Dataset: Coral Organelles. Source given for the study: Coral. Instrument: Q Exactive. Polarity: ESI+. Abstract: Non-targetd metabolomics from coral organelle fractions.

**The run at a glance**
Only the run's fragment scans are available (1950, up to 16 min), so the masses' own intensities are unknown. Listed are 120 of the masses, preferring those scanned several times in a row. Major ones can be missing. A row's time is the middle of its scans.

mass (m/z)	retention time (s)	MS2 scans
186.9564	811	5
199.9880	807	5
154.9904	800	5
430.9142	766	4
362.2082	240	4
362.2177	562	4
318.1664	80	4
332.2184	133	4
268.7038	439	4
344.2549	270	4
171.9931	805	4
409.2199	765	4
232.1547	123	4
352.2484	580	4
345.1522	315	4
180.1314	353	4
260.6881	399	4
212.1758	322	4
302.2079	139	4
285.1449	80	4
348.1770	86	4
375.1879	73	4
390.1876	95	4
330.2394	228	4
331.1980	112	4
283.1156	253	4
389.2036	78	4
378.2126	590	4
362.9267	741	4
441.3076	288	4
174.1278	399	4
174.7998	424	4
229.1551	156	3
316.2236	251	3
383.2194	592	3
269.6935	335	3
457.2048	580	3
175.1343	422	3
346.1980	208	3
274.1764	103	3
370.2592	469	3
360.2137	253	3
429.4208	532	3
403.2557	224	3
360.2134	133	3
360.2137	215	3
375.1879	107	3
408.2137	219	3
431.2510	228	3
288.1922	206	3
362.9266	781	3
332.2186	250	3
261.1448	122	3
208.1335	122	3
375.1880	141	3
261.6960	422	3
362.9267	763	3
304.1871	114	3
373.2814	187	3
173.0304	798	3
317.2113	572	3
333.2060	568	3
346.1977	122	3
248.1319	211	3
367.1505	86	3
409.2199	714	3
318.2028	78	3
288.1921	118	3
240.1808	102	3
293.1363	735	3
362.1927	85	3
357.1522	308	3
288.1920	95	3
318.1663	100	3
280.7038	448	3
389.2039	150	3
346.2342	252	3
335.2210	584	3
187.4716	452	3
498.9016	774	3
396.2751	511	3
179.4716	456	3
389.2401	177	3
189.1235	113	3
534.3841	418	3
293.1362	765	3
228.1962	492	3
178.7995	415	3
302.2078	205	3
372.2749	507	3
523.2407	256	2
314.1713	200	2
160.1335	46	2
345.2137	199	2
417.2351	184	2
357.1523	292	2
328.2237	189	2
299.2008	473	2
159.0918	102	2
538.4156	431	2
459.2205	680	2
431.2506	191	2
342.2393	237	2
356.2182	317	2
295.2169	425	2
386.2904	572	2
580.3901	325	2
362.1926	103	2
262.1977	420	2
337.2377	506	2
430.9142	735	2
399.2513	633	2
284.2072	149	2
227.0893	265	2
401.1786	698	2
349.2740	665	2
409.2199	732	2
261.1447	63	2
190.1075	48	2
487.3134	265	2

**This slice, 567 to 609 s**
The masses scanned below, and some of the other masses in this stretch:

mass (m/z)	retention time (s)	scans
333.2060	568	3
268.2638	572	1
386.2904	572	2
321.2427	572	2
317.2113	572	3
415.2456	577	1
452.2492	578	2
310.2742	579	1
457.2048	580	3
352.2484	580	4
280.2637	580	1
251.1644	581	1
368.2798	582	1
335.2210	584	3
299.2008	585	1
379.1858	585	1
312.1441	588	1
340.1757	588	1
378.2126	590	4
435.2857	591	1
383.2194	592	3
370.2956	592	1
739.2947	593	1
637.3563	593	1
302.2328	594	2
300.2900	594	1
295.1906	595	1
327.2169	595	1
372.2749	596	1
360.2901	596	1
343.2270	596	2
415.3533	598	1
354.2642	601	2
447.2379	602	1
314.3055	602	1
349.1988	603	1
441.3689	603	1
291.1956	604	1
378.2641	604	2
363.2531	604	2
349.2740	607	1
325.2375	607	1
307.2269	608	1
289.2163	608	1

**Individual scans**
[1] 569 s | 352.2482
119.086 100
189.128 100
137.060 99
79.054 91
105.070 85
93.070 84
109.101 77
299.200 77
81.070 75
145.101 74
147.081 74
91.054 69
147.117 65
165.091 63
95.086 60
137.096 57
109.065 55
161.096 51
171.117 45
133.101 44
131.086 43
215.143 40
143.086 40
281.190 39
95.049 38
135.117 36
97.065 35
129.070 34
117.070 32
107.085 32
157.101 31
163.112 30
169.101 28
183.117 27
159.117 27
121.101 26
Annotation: Ion C20H34NO4+, likely [M+NH4]+ of C20H30O4; structure open. (p = 0.97).
Annotated peaks: 79.054 = C6H7+ | 81.070 = C6H9+ | 91.054 = C7H7+ | 93.070 = C7H9+ | 95.049 = C6H7O+ | 95.086 = C7H11+ | 97.065 = C6H9O+ | 105.070 = C8H9+ | 107.085 = C8H11+ | 109.065 = C7H9O+ | 109.101 = C8H13+ | 117.070 = C9H9+ | 119.086 = C9H11+ | 121.101 = C9H13+ | 129.070 = C10H9+ | 131.086 = C10H11+ | 133.101 = C10H13+ | 135.117 = C10H15+ | 137.060 = C8H9O2+ | 137.096 = C9H13O+ | 143.086 = C11H11+ | 145.101 = C11H13+ | 147.081 = C10H11O+ | 147.117 = C11H15+ | 157.101 = C12H13+ | 159.117 = C12H15+ (C8H19NO4 lost) | 161.096 = C11H13O+ (C9H21NO3 lost) | 163.112 = C11H15O+ (C9H19NO3 lost) | 165.091 = C10H13O2+ (C10H21NO2 lost) | 169.101 = C13H13+ | 171.117 = C13H15+ | 183.117 = C14H15+ | 189.128 = C13H17O+ (C7H17NO3 lost) | 281.190 = C20H25O+ | 299.200 = C20H27O2+ (2 H2O + NH3 lost)

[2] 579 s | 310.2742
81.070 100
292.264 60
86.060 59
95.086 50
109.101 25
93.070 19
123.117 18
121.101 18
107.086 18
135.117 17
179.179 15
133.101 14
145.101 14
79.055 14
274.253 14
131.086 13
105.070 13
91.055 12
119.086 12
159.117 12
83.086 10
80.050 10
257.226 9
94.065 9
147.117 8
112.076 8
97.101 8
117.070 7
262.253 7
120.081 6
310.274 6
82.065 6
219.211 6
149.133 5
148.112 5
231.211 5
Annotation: Ion formula C19H36NO2+; adduct and structure open. (p = 1.00).
Annotated peaks: 79.055 = C6H7+ | 80.050 = C5H6N+ | 81.070 = C6H9+ | 82.065 = C5H8N+ | 83.086 = C6H11+ | 86.060 = C4H8NO+ | 91.055 = C7H7+ | 93.070 = C7H9+ | 94.065 = C6H8N+ | 95.086 = C7H11+ | 97.101 = C7H13+ | 105.070 = C8H9+ | 107.086 = C8H11+ | 109.101 = C8H13+ | 112.076 = C6H10NO+ (C13H26O lost) | 117.070 = C9H9+ | 119.086 = C9H11+ | 120.081 = C8H10N+ | 121.101 = C9H13+ (C10H23NO2 lost) | 123.117 = C9H15+ (C10H21NO2 lost) | 131.086 = C10H11+ | 133.101 = C10H13+ | 135.117 = C10H15+ (C9H21NO2 lost) | 145.101 = C11H13+ | 147.117 = C11H15+ | 148.112 = C10H14N+ | 149.133 = C11H17+ (C8H19NO2 lost) | 159.117 = C12H15+ | 179.179 = C13H23+ (C6H13NO2 lost) | 219.211 = C16H27+ (C3H9NO2 lost) | 231.211 = C17H27+ | 257.226 = C19H29+ (2 H2O + NH3 lost) | 262.253 = C18H32N+ (CH4O2 lost) | 274.253 = C19H32N+ (2 H2O lost) | 292.264 = C19H34NO+ (H2O lost) | 310.274 = C19H36NO2+ precursor

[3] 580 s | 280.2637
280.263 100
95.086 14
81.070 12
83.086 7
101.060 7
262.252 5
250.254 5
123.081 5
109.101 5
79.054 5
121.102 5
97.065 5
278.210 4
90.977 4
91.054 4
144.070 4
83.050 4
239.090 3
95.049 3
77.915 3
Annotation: Ion formula C18H34NO+; adduct and structure open. (p = 0.98).
Annotated peaks: 79.054 = C6H7+ | 81.070 = C6H9+ (C12H25NO lost) | 83.050 = C5H7O+ (C13H27N lost) | 83.086 = C6H11+ (C12H23NO lost) | 91.054 = C7H7+ | 95.049 = C6H7O+ (C12H27N lost) | 95.086 = C7H11+ (C11H23NO lost) | 97.065 = C6H9O+ (C12H25N lost) | 109.101 = C8H13+ (C10H21NO lost) | 121.102 = C9H13+ (C9H21NO lost) | 123.081 = C8H11O+ (C10H23N lost) | 250.254 = C17H32N+ (CH2O lost) | 280.263 = C18H34NO+ precursor

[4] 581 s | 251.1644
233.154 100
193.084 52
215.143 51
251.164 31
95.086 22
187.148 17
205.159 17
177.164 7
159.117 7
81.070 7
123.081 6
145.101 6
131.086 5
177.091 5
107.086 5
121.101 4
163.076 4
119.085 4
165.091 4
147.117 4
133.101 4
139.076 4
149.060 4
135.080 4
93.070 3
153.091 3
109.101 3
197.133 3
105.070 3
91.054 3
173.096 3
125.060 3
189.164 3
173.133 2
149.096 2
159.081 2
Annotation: Ion C15H23O3+, likely [M+H]+ of C15H22O3; structure open. (p = 0.95). Class: Prenol lipids.
Annotated peaks: 81.070 = C6H9+ (C9H14O3 lost) | 95.086 = C7H11+ (C8H12O3 lost) | 107.086 = C8H11+ (C7H12O3 lost) | 121.101 = C9H13+ (C6H10O3 lost) | 123.081 = C8H11O+ (C7H12O2 lost) | 131.086 = C10H11+ (C5H12O3 lost) | 145.101 = C11H13+ (C4H10O3 lost) | 159.117 = C12H15+ (C3H8O3 lost) | 177.091 = C11H13O2+ (C4H10O lost) | 177.164 = C13H21+ (C2H2O3 lost) | 187.148 = C14H19+ (CH2O2 + H2O lost) | 205.159 = C14H21O+ (CH2O2 lost) | 215.143 = C15H19O+ (2 H2O lost) | 233.154 = C15H21O2+ (H2O lost) | 251.164 = C15H23O3+ precursor

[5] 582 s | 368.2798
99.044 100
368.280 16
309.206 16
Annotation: Ion formula C21H38NO4+; adduct and structure open. (p = 0.99).
Annotated peaks: 99.044 = C5H7O2+ | 309.206 = C18H29O4+ (C3H9N lost) | 368.280 = C21H38NO4+ precursor

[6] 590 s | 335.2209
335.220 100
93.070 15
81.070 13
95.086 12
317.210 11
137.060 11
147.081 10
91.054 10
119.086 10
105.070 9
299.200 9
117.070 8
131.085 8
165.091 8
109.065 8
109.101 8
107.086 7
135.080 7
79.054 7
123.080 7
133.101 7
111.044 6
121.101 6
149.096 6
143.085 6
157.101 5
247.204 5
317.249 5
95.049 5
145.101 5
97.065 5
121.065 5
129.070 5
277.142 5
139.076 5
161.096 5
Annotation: This mass peaks at the same time as that of scan 1, and the two masses fit one molecule, C20H30O4, as [M+NH4]+ there and [M+H]+ here. C20H30O4, [M+H]+: 7-hydroxy-1,4a-dimethyl-9-oxo-7-propan-2-yl-2,3,4,4b,5,6,10,10a-octahydrophenanthrene-1-carboxylic acid or an isomer (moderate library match). CC(C)C1(O)C=C2C(=O)CC3C(C)(C(=O)O)CCCC3(C)C2CC1. Class: Lipids and lipid-like molecules > Prenol lipids.
Annotated peaks: 79.054 = C6H7+ | 81.070 = C6H9+ | 91.054 = C7H7+ | 93.070 = C7H9+ | 95.049 = C6H7O+ | 95.086 = C7H11+ | 97.065 = C6H9O+ | 105.070 = C8H9+ | 107.086 = C8H11+ | 109.065 = C7H9O+ | 109.101 = C8H13+ | 117.070 = C9H9+ | 119.086 = C9H11+ | 121.065 = C8H9O+ | 121.101 = C9H13+ | 123.080 = C8H11O+ | 129.070 = C10H9+ | 131.085 = C10H11+ | 133.101 = C10H13+ | 135.080 = C9H11O+ | 143.085 = C11H11+ (C9H20O4 lost) | 145.101 = C11H13+ (C9H18O4 lost) | 147.081 = C10H11O+ (C10H20O3 lost) | 149.096 = C10H13O+ (C10H18O3 lost) | 157.101 = C12H13+ (C8H18O4 lost) | 161.096 = C11H13O+ (C9H18O3 lost) | 335.220 = C20H31O4+ precursor

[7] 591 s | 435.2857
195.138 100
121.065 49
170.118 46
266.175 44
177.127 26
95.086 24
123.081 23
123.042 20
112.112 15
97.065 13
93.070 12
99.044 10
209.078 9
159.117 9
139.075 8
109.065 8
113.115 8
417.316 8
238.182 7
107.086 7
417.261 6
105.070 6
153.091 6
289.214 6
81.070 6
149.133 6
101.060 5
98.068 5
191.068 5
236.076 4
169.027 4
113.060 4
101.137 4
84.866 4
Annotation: Tentative formulas, best first: C24H39N2O5+ 0.60. Under C24H39N2O5+: assigned product ions: 266.175 C15H24NO3+, 195.138 C12H19O2+, 177.127 C12H17O+, 170.118 C9H16NO2+, 159.117 C12H15+, 153.091 C9H13O2+, 149.133 C11H17+, 139.075 C8H11O2+, 123.081 C8H11O+, 121.065 C8H9O+, 113.060 C6H9O2+, 112.112 C7H14N+, 109.065 C7H9O+, 107.086 C8H11+, 105.070 C8H9+, 101.060 C5H9O2+, 99.044 C5H7O2+, 97.065 C6H9O+, 95.086 C7H11+, 93.070 C7H9+, 81.070 C6H9+. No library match.

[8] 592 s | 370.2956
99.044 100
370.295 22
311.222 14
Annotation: Ion formula C21H40NO4+; adduct and structure open. (p = 1.00).
Annotated peaks: 99.044 = C5H7O2+ | 311.222 = C18H31O4+ (C3H9N lost) | 370.295 = C21H40NO4+ precursor

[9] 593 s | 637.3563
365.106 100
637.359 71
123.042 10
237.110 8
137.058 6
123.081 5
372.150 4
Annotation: Tentative composition C32H54NaO11+. (p = 0.52).
Annotated peaks: 123.042 = C5H8NaO2+ | 123.081 = C8H11O+ | 137.058 = C6H10NaO2+ | 237.110 = C11H18NaO4+ | 365.106 = C12H22NaO11+ | 637.359 = C32H54NaO11+ precursor

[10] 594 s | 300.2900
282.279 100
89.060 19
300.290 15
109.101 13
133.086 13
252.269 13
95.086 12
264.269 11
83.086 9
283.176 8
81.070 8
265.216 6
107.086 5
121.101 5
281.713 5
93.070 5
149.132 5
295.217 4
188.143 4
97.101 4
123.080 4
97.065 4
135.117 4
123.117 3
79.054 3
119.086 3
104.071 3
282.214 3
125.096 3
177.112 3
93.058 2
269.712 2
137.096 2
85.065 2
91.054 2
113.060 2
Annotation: Ion C18H38NO2+, likely [M+H]+ of C18H37NO2; structure open. (p = 1.00).
Annotated peaks: 81.070 = C6H9+ | 83.086 = C6H11+ | 93.070 = C7H9+ | 95.086 = C7H11+ | 107.086 = C8H11+ | 109.101 = C8H13+ | 121.101 = C9H13+ | 149.132 = C11H17+ | 252.269 = C17H34N+ (CH4O2 lost) | 264.269 = C18H34N+ (2 H2O lost) | 282.279 = C18H36NO+ (H2O lost) | 300.290 = C18H38NO2+ precursor

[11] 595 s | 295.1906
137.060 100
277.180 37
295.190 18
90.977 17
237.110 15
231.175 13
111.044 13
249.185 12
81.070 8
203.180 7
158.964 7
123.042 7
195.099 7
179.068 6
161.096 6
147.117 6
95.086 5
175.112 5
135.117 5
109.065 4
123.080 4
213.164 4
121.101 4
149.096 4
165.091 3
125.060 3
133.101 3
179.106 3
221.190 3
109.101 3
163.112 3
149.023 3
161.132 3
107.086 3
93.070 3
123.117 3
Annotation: Ion formula C17H27O4+; adduct and structure open. (p = 0.99).
Annotated peaks: 81.070 = C6H9+ | 95.086 = C7H11+ | 109.065 = C7H9O+ (C10H18O3 lost) | 111.044 = C6H7O2+ (C11H20O2 lost) | 135.117 = C10H15+ (C7H12O4 lost) | 137.060 = C8H9O2+ (C9H18O2 lost) | 147.117 = C11H15+ (C6H12O4 lost) | 161.096 = C11H13O+ (C6H14O3 lost) | 175.112 = C12H15O+ (C5H12O3 lost) | 203.180 = C15H23+ (C2H4O4 lost) | 231.175 = C16H23O+ (CH2O2 + H2O lost) | 249.185 = C16H25O2+ (CH2O2 lost) | 277.180 = C17H25O3+ (H2O lost) | 295.190 = C17H27O4+ precursor

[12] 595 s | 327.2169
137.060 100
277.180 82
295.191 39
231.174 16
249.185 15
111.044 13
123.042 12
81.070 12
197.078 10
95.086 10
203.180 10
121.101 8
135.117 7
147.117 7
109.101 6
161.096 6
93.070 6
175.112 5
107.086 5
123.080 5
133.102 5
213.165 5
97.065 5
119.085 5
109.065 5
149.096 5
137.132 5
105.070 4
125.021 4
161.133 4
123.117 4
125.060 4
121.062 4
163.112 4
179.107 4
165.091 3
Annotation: Ion C18H31O5+, likely [M+H]+ of C18H30O5; structure open. (p = 0.96).
Candidates for C18H30O5 [M+H]+, with the chance of each: 11-(2-methoxy-3,4-dimethyl-5-oxofuran-2-yl)undecanoic acid, COC1(CCCCCCCCCCC(=O)O)OC(=O)C(C)=C1C (0.41) | COC(=O)CCCCCCCCCCC1(O)OC(=O)C(C)=C1C (0.11) | something else (0.48)
Annotated peaks: 81.070 = C6H9+ | 93.070 = C7H9+ | 95.086 = C7H11+ | 97.065 = C6H9O+ | 105.070 = C8H9+ | 107.086 = C8H11+ | 109.065 = C7H9O+ | 109.101 = C8H13+ | 111.044 = C6H7O2+ | 119.085 = C9H11+ | 121.101 = C9H13+ | 123.080 = C8H11O+ | 133.102 = C10H13+ (C8H18O5 lost) | 135.117 = C10H15+ (C8H16O5 lost) | 137.060 = C8H9O2+ (C10H22O3 lost) | 137.132 = C10H17+ (C8H14O5 lost) | 147.117 = C11H15+ (C7H16O5 lost) | 149.096 = C10H13O+ (C8H18O4 lost) | 161.096 = C11H13O+ | 175.112 = C12H15O+ | 203.180 = C15H23+ (C3H8O5 lost) | 213.165 = C16H21+ | 231.174 = C16H23O+ | 249.185 = C16H25O2+ (C2H6O3 lost) | 277.180 = C17H25O3+ | 295.191 = C17H27O4+ (CH4O lost)

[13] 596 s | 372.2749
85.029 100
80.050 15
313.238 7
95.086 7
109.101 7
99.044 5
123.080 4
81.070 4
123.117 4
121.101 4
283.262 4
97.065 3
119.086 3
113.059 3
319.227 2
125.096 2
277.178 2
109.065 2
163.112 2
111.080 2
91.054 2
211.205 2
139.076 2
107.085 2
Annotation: Ion C20H38NO5+, likely [M+H]+ of C20H37NO5; structure open. (p = 0.80).
Annotated peaks: 80.050 = C5H6N+ | 81.070 = C6H9+ | 85.029 = C4H5O2+ | 95.086 = C7H11+ | 99.044 = C5H7O2+ | 109.101 = C8H13+ | 123.080 = C8H11O+ | 313.238 = C18H33O4+ (C2H5NO lost)

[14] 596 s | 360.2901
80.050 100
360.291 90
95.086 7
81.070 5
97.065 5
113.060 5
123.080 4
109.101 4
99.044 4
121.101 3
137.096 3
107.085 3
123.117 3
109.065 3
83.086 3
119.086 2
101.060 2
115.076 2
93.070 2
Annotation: Ion C23H38NO2+, likely [M]+ of C23H38NO2; structure open. (p = 0.81).
Annotated peaks: 80.050 = C5H6N+ | 81.070 = C6H9+ | 95.086 = C7H11+ | 97.065 = C6H9O+ | 113.060 = C6H9O2+ | 123.080 = C8H11O+ | 360.291 = C23H38NO2+ precursor

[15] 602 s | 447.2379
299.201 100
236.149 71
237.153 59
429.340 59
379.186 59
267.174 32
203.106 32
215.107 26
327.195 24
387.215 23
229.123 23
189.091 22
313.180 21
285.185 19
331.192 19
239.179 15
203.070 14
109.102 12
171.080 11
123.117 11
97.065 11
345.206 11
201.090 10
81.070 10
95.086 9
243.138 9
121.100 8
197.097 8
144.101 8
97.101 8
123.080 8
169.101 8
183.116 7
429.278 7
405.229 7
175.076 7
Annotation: Tentative composition C25H35O7+. (p = 0.50).
Annotated peaks: 81.070 = C6H9+ | 95.086 = C7H11+ | 97.065 = C6H9O+ | 97.101 = C7H13+ | 109.102 = C8H13+ | 121.100 = C9H13+ | 123.080 = C8H11O+ | 123.117 = C9H15+ | 169.101 = C13H13+ | 171.080 = C12H11O+ | 175.076 = C11H11O2+ | 183.116 = C14H15+ | 189.091 = C12H13O2+ | 197.097 = C14H13O+ | 201.090 = C13H13O2+ | 203.070 = C12H11O3+ | 203.106 = C13H15O2+ | 215.107 = C14H15O2+ | 229.123 = C15H17O2+ | 239.179 = C18H23+ | 243.138 = C16H19O2+ | 267.174 = C19H23O+ (C6H12O6 lost) | 285.185 = C19H25O2+ (C6H10O5 lost) | 299.201 = C20H27O2+ (C5H8O5 lost) | 313.180 = C20H25O3+ (C5H10O4 lost) | 327.195 = C21H27O3+ (C4H8O4 lost) | 331.192 = C20H27O4+ (C5H8O3 lost) | 345.206 = C21H29O4+ (C4H6O3 lost)

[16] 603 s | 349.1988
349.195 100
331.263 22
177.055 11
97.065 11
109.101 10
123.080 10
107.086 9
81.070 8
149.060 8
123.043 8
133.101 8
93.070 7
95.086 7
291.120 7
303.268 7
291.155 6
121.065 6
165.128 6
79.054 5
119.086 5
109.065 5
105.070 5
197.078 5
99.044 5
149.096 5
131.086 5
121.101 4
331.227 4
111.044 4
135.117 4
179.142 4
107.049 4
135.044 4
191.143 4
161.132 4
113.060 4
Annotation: By mass alone: 165.128 C11H17O+, 161.132 C12H17+, 149.096 C10H13O+, 135.117 C10H15+, 133.101 C10H13+, 123.080 C8H11O+, 121.101 C9H13+, 121.065 C8H9O+, 119.086 C9H11+, 113.060 C6H9O2+, 111.044 C6H7O2+, 109.101 C8H13+, 109.065 C7H9O+, 107.086 C8H11+, 107.049 C7H7O+, 105.070 C8H9+, 99.044 C5H7O2+, 97.065 C6H9O+, 95.086 C7H11+, 93.070 C7H9+, 81.070 C6H9+, 79.054 C6H7+. Formula: undetermined. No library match.

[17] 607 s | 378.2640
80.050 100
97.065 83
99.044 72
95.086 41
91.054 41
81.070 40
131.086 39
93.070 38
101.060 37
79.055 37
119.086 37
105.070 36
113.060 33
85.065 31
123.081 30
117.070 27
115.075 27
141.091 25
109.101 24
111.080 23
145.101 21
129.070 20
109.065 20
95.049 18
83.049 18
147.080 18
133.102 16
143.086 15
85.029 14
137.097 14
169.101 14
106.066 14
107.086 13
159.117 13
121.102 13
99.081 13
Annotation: Ion formula C22H36NO4+; adduct and structure open. (p = 1.00).
Annotated peaks: 79.055 = C6H7+ | 80.050 = C5H6N+ | 81.070 = C6H9+ | 83.049 = C5H7O+ | 85.029 = C4H5O2+ | 85.065 = C5H9O+ | 91.054 = C7H7+ | 93.070 = C7H9+ | 95.049 = C6H7O+ | 95.086 = C7H11+ | 97.065 = C6H9O+ | 99.044 = C5H7O2+ | 99.081 = C6H11O+ | 101.060 = C5H9O2+ | 105.070 = C8H9+ | 106.066 = C7H8N+ | 107.086 = C8H11+ | 109.065 = C7H9O+ | 109.101 = C8H13+ | 111.080 = C7H11O+ | 113.060 = C6H9O2+ | 115.075 = C6H11O2+ | 117.070 = C9H9+ | 119.086 = C9H11+ | 121.102 = C9H13+ | 123.081 = C8H11O+ | 129.070 = C10H9+ | 131.086 = C10H11+ | 133.102 = C10H13+ | 137.097 = C9H13O+ | 141.091 = C8H13O2+ | 143.086 = C11H11+ | 145.101 = C11H13+ | 147.080 = C10H11O+ | 159.117 = C12H15+ | 169.101 = C13H13+

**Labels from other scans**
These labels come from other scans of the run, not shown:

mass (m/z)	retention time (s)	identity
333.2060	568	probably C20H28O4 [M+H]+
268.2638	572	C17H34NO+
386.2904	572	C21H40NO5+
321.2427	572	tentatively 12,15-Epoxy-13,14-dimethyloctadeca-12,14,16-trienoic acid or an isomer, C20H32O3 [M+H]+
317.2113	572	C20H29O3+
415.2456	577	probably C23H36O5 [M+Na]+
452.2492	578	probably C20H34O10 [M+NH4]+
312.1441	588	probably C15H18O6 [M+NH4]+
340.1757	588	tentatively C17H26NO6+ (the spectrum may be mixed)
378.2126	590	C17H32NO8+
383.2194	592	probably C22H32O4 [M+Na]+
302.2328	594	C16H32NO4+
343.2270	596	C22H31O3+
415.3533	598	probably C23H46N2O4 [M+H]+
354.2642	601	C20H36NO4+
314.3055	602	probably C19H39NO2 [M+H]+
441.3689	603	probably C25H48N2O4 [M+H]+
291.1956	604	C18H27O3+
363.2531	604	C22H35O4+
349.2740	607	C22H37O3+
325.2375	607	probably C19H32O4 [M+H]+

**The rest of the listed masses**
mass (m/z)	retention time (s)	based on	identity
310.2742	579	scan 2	C19H36NO2+
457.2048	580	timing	probably [M+Na]+ of the molecule that gives 452.2492 (C20H34O10)
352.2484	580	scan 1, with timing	probably [M+NH4]+ of the molecule that gives 335.2210 (C20H30O4)
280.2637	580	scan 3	C18H34NO+
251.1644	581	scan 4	probably C15H22O3 [M+H]+
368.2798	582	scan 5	C21H38NO4+
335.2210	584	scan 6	tentatively 7-hydroxy-1,4a-dimethyl-9-oxo-7-propan-2-yl-2,3,4,4b,5,6,10,10a-octahydrophenanthrene-1-carboxylic acid or an isomer, C20H30O4 [M+H]+
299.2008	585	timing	probably [M+H-2H2O]+ of the molecule that gives 335.2210 (C20H30O4)
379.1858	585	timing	probably [M+2Na-H]+ of the molecule that gives 335.2210 (C20H30O4)
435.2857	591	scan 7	no label
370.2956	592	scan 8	C21H40NO4+
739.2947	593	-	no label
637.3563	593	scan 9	tentatively C32H54NaO11+
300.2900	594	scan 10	probably C18H37NO2 [M+H]+
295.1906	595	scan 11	C17H27O4+
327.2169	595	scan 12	probably C18H30O5 [M+H]+
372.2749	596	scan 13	probably C20H37NO5 [M+H]+
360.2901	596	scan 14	probably C23H38NO2 [M]+
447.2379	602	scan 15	tentatively C25H35O7+
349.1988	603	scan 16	no label
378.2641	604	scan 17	C22H36NO4+
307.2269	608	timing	probably [M+H-H2O]+ of the molecule that gives 325.2375 (C19H32O4)
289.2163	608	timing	probably [M+H-2H2O]+ of the molecule that gives 325.2375 (C19H32O4)

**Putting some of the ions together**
- At 578 s, 2 masses probably come from one molecule, C20H34O10: 452.2492 [M+NH4]+ and 457.2048 [M+Na]+.
- At 584 s, 4 masses probably come from one molecule, tentatively 7-hydroxy-1,4a-dimethyl-9-oxo-7-propan-2-yl-2,3,4,4b,5,6,10,10a-octahydrophenanthrene-1-carboxylic acid or an isomer (C20H30O4): 335.2210 [M+H]+, 352.2484 [M+NH4]+, 299.2008 [M+H-2H2O]+ and 379.1858 [M+2Na-H]+.
- At 607 s, 3 masses probably come from one molecule, C19H32O4: 325.2375 [M+H]+, 307.2269 [M+H-H2O]+ and 289.2163 [M+H-2H2O]+.